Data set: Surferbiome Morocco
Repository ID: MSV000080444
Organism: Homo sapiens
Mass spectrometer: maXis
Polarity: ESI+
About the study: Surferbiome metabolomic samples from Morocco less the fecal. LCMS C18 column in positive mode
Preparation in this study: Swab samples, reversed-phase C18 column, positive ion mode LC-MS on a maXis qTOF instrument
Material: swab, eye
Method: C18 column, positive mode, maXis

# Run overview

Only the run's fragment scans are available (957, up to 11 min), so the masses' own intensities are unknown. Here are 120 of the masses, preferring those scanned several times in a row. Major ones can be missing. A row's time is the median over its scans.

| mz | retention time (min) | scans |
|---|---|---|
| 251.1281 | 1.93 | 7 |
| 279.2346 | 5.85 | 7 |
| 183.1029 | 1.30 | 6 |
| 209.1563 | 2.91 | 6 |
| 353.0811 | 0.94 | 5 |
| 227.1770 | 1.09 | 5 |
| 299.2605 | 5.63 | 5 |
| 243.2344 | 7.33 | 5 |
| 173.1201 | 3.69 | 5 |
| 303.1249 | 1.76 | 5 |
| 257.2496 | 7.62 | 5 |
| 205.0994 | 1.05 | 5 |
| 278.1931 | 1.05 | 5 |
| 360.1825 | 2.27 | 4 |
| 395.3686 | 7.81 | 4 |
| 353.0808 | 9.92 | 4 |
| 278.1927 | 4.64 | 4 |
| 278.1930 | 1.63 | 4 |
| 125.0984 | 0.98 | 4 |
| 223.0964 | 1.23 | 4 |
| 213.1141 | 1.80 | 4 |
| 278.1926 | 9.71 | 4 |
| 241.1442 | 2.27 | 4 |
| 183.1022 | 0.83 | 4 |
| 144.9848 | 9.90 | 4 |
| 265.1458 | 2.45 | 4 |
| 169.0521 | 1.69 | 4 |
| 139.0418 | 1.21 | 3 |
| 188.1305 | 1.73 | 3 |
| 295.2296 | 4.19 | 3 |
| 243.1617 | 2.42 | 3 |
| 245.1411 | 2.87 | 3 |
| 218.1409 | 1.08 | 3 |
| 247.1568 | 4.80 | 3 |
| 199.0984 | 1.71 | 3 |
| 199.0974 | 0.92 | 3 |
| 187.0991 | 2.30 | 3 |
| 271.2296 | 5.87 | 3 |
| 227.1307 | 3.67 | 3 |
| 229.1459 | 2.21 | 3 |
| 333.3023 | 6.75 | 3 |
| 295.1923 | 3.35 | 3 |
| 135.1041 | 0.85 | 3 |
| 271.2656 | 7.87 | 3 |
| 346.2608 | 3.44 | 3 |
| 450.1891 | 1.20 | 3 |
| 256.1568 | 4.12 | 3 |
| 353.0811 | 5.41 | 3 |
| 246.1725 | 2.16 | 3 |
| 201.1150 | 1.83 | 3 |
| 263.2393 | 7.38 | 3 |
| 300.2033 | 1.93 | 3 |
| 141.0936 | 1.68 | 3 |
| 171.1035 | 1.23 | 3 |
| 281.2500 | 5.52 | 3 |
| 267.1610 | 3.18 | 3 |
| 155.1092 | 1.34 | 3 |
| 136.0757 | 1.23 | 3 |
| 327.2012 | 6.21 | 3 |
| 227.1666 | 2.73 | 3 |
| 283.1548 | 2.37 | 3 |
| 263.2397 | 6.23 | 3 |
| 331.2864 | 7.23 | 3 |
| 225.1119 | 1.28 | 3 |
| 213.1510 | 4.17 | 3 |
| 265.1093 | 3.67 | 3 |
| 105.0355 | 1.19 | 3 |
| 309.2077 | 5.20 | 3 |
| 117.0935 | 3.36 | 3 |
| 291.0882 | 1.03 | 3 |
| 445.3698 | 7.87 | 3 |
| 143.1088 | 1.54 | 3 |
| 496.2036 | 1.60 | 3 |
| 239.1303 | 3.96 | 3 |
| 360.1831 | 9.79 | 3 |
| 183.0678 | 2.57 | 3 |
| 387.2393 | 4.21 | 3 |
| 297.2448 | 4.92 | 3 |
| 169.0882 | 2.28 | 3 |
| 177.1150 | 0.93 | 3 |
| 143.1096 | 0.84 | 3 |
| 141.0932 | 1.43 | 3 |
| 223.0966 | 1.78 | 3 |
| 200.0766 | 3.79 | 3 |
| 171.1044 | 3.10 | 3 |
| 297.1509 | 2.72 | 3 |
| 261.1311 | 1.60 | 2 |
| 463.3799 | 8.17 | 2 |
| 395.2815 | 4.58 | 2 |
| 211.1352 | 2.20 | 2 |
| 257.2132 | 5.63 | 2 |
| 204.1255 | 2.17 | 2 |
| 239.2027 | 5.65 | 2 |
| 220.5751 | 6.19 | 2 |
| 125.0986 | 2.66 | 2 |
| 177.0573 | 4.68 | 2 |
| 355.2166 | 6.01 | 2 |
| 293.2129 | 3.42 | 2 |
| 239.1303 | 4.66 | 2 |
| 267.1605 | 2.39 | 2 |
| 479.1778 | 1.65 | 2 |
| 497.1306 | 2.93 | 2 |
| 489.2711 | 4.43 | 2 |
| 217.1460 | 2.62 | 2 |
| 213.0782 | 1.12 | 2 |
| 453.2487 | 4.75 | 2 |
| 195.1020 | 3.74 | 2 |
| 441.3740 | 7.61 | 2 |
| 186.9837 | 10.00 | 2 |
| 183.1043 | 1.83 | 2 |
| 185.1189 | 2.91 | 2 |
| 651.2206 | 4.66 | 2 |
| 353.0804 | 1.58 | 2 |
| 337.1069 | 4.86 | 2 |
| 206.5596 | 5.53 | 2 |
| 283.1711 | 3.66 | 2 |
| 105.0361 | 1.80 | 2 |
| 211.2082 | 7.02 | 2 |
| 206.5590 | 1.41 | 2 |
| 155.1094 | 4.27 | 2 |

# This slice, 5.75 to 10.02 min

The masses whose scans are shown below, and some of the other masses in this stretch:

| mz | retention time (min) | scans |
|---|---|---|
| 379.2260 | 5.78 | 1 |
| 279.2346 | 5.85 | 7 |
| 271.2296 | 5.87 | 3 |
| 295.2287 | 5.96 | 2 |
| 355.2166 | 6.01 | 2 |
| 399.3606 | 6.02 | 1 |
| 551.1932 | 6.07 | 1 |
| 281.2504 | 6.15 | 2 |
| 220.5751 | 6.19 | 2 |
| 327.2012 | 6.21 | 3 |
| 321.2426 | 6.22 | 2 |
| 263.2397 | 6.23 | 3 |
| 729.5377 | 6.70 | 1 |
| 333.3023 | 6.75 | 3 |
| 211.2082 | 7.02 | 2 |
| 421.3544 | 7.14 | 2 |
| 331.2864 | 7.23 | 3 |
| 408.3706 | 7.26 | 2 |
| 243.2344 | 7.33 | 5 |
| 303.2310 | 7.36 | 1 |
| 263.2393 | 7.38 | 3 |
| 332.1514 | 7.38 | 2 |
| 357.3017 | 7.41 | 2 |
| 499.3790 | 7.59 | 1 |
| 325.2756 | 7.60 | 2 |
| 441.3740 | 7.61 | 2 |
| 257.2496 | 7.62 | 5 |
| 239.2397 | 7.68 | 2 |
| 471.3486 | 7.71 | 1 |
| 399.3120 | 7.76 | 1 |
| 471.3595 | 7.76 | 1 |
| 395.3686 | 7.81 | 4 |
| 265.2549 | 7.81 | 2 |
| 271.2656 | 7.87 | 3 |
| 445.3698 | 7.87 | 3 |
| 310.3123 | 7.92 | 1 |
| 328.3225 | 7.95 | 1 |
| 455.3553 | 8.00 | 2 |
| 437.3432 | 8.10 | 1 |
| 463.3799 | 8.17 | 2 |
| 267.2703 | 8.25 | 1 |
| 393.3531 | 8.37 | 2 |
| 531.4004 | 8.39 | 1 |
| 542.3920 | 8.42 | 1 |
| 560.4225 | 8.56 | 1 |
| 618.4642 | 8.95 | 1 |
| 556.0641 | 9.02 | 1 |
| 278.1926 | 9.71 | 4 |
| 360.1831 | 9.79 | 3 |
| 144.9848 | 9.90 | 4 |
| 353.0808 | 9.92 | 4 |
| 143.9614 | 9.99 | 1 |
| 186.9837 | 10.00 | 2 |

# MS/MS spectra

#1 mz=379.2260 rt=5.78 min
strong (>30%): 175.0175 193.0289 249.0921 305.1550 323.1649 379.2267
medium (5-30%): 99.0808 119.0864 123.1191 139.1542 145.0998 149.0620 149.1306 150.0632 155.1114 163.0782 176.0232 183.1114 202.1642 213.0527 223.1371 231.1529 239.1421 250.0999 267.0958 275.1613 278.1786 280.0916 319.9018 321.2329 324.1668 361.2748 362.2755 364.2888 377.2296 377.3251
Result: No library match. Formula candidates: C18H36O6P+, score 0.28. Precursor loses C4H8 to 323.1649. By mass alone: 123.1191 C9H15+.

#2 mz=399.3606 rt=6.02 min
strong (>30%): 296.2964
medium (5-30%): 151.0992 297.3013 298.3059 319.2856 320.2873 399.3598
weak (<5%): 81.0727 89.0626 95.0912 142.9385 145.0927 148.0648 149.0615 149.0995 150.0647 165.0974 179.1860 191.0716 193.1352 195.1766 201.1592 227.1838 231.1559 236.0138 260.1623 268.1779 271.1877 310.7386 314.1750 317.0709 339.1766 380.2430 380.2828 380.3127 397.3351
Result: Likely formula C23H46N2O3 ([M+H]+, ion C23H47N2O3+). This scan alone may not settle the call. Confidence 0.83.
Possible structures for C23H46N2O3 [M+H]+ (probability):
0.40 pendecamaine, CCCCCCCCCCCCCCCC(=O)NCCC[N+](C)(C)CC(=O)[O-]
0.60 something else
Assigned peaks:
296.2964 C19H38NO+
399.3598 C23H47N2O3+ precursor

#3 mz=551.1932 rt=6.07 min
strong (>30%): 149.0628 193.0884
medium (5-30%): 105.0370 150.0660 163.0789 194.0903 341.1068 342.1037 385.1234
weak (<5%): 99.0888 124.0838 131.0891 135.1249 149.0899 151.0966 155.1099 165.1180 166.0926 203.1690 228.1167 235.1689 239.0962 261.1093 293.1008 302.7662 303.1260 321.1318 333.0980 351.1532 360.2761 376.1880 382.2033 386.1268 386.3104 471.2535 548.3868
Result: Best ion formula, uncertain: C30H31O10+. This ion alone may not settle the call. Much of the strong signal is not assigned to this ion.

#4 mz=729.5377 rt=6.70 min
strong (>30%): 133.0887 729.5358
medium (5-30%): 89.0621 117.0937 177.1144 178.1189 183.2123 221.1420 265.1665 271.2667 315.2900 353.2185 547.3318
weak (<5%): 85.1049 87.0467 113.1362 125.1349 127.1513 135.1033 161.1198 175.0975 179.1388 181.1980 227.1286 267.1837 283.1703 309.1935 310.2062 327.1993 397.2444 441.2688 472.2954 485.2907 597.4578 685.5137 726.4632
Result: [M+H]+ of C37H76O13; a weak lead is CCCCCCCCCCCCCOCCOCCOCCOCCOCCOCCOCCOCCOCCOCCOCCOCCO or something close to it. Confidence 0.50.
Possible structures for C37H76O13 [M+H]+ (probability):
0.36 CCCCCCCCCCCCCOCCOCCOCCOCCOCCOCCOCCOCCOCCOCCOCCOCCO
0.06 CC(C)CCCCCCCCCCOCCOCCOCCOCCOCCOCCOCCOCCOCCOCCOCCOCCO
0.05 CCCCCCC(CCCCC)COCCOCCOCCOCCOCCOCCOCCOCCOCCOCCOCCOCCO
0.04 CCCCCCCC(CCCCC)OCCOCCOCCOCCOCCOCCOCCOCCOCCOCCOCCOCCO
0.49 something else
Assigned peaks:
89.0621 C4H9O2+
117.0937 C6H13O2+
125.1349 C9H17+
133.0887 C6H13O3+
135.1033 C6H15O3+
161.1198 C8H17O3+
175.0975 C8H15O4+
177.1144 C8H17O4+
181.1980 C13H25+
183.2123 C13H27+
221.1420 C10H21O5+
227.1286 C12H19O4+
265.1665 C12H25O6+
267.1837 C12H27O6+
271.2667 C17H35O2+
283.1703 C19H23O2+
309.1935 C14H29O7+
315.2900 C19H39O3+
327.1993 C21H27O3+
353.2185 C16H33O8+
441.2688 C20H41O10+
547.3318 C24H51O13+
597.4578 C31H65O10+
685.5137 C35H73O12+ (C2H4O lost)
729.5358 C37H77O13+ precursor

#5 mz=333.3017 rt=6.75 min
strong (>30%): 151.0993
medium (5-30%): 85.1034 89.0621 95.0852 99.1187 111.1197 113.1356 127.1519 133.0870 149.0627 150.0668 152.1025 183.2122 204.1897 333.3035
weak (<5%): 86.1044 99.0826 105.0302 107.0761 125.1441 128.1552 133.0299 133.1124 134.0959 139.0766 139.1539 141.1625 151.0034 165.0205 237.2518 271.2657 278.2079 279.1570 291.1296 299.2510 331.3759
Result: [M+H]+ of C19H40O4; a weak lead is 2-[2-(2-tridecoxyethoxy)ethoxy]ethanol, CCCCCCCCCCCCCOCCOCCOCCO or something close to it. Confidence 0.51. Likely class: Organooxygen compounds.
Possible structures for C19H40O4 [M+H]+ (probability):
0.41 2-[2-(2-tridecoxyethoxy)ethoxy]ethanol, CCCCCCCCCCCCCOCCOCCOCCO
0.59 something else
Assigned peaks:
85.1034 C6H13+
95.0852 C7H11+
99.1187 C7H15+
151.0993 C6H15O4+
183.2122 C13H27+
271.2657 C17H35O2+ (C2H6O2 lost)
333.3035 C19H41O4+ precursor

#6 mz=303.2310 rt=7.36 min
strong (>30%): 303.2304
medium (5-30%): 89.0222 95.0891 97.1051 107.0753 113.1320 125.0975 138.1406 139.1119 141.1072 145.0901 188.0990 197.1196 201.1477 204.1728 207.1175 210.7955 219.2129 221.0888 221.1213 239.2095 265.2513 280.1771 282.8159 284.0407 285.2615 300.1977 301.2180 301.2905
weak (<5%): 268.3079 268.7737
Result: The ion is C18H32NaO2+. This ion alone may not settle the call. Much of the strong signal is not assigned to this ion.

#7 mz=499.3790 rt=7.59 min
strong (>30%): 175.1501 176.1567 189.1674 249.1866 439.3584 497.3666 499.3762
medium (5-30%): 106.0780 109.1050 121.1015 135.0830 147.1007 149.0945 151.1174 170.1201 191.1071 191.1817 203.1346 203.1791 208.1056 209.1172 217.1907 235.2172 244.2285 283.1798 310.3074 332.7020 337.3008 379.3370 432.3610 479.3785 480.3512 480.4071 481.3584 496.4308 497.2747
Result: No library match. No formula scored well. Precursor loses C2H4O2 to 439.3584.

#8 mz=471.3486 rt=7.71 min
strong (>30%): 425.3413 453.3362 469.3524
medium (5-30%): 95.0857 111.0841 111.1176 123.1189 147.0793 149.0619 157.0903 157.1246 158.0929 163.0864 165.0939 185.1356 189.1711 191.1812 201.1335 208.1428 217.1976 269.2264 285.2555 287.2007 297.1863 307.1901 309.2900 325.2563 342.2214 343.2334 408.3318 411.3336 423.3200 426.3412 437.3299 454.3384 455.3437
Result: The ion is C30H47O4+. Confidence 0.91.
Possible structures for C30H46O4 [M+H]+ (probability):
0.25 enoxolone, CC1(C(=O)O)CCC2(C)CCC3(C)C(=CC(=O)C4C5(C)CCC(O)C(C)(C)C5CCC43C)C2C1
0.07 Gypsogenin, CC1(C)CCC2(C(=O)O)CCC3(C)C(=CCC4C5(C)CCC(O)C(C)(C=O)C5CCC43C)C2C1
0.03 Dillenic acid B, CC1(C(=O)O)CCC2(C)CCC3(C)C(=CCC4C5(C)CC(=O)C(O)C(C)(C)C5CCC43C)C2C1
0.65 something else
Assigned peaks:
95.0857 C7H11+
111.1176 C8H15+
123.1189 C9H15+
149.0619 C9H9O2+
157.1246 C9H17O2+
165.0939 C10H13O2+
185.1356 C14H17+
191.1812 C14H23+
217.1976 C16H25+
269.2264 C20H29+
287.2007 C19H27O2+
297.1863 C20H25O2+
307.1901 C18H27O4+
325.2563 C23H33O+
343.2334 C22H31O3+
411.3336 C28H43O2+ (C2H4O2 lost)
425.3413 C29H45O2+ (CH2O2 lost)
453.3362 C30H45O3+ (H2O lost)

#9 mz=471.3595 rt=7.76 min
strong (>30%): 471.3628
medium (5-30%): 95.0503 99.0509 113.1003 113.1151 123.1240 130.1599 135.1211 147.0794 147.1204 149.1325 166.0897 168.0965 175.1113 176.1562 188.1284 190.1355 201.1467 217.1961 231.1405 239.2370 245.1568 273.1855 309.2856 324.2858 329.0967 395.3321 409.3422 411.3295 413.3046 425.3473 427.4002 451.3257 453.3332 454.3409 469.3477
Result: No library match. No formula scored well. By mass alone: 130.1599 C8H20N+.

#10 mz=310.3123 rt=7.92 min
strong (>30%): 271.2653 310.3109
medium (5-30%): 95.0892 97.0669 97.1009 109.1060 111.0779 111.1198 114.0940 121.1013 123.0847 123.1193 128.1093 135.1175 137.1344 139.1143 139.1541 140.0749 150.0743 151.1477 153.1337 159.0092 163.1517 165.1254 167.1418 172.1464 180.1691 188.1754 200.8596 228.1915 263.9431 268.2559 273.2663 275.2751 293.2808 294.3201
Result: Best ion formula, uncertain: C20H40NO+. This scan alone may not settle the call. Much of the strong signal is not assigned to this ion.

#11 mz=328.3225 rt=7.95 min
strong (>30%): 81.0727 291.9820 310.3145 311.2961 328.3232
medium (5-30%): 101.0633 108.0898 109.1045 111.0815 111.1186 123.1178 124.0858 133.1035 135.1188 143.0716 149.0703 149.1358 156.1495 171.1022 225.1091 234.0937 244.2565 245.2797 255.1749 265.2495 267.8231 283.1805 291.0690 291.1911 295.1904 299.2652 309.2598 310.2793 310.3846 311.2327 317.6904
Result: Best ion formula, uncertain: C20H42NO2+. Much of the strong signal is not assigned to this ion.

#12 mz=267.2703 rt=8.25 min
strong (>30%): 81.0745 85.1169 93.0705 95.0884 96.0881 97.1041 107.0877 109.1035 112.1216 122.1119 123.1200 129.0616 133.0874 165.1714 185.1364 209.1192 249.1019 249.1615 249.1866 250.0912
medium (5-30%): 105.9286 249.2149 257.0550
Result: The ion is C18H35O+. This scan alone may not settle the call. Much of the strong signal is not assigned to this ion.

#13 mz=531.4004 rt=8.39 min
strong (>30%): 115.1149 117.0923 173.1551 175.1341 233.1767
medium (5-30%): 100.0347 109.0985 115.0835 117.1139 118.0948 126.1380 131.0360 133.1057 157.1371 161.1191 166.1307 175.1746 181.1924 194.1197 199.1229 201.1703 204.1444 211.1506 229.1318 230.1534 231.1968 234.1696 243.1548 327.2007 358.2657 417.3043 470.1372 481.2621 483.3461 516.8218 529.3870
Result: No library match. No formula scored well. By mass alone: 117.1139 C4H13N4+.

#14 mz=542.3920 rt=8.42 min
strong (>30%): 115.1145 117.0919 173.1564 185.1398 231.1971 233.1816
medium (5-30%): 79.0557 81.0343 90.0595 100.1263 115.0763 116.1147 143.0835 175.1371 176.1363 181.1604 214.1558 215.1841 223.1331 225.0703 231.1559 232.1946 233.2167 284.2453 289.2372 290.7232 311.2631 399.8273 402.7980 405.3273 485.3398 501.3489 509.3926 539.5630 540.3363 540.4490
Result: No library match. No formula scored well. By mass alone: 79.0557 C6H7+.

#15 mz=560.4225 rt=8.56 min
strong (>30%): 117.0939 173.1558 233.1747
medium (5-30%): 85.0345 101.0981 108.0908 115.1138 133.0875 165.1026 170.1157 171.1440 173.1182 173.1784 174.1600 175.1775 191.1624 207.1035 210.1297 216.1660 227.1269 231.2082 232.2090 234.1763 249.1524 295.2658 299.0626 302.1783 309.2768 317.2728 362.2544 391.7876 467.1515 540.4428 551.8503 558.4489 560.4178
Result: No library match. No formula scored well. By mass alone: 173.1784 C8H21N4+.

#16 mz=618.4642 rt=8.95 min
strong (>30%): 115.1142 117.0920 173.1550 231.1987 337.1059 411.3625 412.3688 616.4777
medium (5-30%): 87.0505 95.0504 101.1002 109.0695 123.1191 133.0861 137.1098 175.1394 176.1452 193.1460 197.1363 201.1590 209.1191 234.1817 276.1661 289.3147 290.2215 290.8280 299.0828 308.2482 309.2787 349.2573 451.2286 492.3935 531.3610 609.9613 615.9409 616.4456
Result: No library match. No formula scored well. By mass alone: 137.1098 C8H13N2+, 123.1191 C9H15+, 115.1142 C7H15O+.

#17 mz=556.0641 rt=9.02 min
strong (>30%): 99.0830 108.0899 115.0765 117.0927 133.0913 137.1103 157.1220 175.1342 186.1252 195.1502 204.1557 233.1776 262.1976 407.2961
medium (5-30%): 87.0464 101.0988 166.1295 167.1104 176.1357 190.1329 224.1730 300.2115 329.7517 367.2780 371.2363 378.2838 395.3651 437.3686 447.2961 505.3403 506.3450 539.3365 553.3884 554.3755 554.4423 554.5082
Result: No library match. No formula scored well. By mass alone: 99.0830 C6H11O+, 87.0464 C4H7O2+.

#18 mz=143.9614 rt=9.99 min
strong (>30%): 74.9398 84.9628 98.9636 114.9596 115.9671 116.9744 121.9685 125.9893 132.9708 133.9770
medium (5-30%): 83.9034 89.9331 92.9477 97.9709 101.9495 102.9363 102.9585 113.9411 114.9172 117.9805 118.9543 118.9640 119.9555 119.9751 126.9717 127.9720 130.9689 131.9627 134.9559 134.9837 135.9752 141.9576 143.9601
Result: Likely inorganic or metal-containing ion. This scan alone may not settle the call. Confidence 0.77.

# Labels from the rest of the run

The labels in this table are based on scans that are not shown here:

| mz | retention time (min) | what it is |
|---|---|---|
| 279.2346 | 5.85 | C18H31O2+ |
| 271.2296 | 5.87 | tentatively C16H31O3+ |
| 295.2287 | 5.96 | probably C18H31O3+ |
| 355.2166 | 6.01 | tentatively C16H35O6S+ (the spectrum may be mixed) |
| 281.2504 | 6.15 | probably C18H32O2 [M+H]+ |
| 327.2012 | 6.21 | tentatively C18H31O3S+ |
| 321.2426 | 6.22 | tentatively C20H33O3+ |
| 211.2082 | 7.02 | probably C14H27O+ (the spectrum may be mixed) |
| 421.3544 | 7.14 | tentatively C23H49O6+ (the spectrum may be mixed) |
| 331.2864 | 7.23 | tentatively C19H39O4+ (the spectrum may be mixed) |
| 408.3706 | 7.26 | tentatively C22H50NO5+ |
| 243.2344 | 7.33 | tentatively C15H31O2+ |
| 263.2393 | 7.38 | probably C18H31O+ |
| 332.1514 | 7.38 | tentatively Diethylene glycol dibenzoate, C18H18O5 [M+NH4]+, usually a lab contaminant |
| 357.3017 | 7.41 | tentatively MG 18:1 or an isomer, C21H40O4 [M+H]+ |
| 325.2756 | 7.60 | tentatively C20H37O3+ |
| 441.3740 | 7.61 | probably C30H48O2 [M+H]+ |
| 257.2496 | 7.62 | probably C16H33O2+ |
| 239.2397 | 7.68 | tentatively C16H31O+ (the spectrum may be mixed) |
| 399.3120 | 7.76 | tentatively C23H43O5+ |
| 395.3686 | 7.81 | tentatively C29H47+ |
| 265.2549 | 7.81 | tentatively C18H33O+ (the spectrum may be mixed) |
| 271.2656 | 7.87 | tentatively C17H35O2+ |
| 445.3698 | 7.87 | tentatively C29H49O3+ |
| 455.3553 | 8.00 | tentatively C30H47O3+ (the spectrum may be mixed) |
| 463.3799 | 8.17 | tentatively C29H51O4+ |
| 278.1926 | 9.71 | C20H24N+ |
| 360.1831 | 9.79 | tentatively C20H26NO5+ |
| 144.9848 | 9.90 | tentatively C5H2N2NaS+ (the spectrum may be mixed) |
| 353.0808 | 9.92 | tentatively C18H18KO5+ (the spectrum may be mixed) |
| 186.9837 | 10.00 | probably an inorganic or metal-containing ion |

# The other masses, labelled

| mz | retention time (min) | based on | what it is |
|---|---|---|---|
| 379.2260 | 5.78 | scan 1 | unknown |
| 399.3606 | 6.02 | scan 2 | probably C23H46N2O3 [M+H]+ |
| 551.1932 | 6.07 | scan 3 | tentatively C30H31O10+ (the spectrum may be mixed) |
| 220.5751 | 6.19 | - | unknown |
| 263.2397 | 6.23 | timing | probably [M+H-H2O]+ of the molecule that gives 281.2504 (C18H32O2) |
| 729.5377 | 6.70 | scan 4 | tentatively CCCCCCCCCCCCCOCCOCCOCCOCCOCCOCCOCCOCCOCCOCCOCCOCCO or an isomer, C37H76O13 [M+H]+, usually a lab contaminant |
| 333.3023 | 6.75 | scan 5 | tentatively 2-[2-(2-tridecoxyethoxy)ethoxy]ethanol or an isomer, C19H40O4 [M+H]+, usually a lab contaminant |
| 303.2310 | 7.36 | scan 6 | probably C18H32NaO2+ (the spectrum may be mixed) |
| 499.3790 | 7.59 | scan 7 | unknown |
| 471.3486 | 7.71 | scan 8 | C30H47O4+ |
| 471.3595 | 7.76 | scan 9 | unknown |
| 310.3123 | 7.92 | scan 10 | tentatively C20H40NO+ (the spectrum may be mixed) |
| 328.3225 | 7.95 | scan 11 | tentatively C20H42NO2+ (the spectrum may be mixed) |
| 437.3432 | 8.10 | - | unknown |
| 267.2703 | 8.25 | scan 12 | probably C18H35O+ (the spectrum may be mixed) |
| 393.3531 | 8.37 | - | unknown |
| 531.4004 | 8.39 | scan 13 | unknown |
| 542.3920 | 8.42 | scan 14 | unknown |
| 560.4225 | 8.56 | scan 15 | unknown |
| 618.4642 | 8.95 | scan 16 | unknown |
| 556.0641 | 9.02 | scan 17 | unknown |
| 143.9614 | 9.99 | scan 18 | probably an inorganic or metal-containing ion |

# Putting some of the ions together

- At 6.15 min, 2 masses probably come from one molecule, C18H32O2: 281.2504 [M+H]+ and 263.2397 [M+H-H2O]+.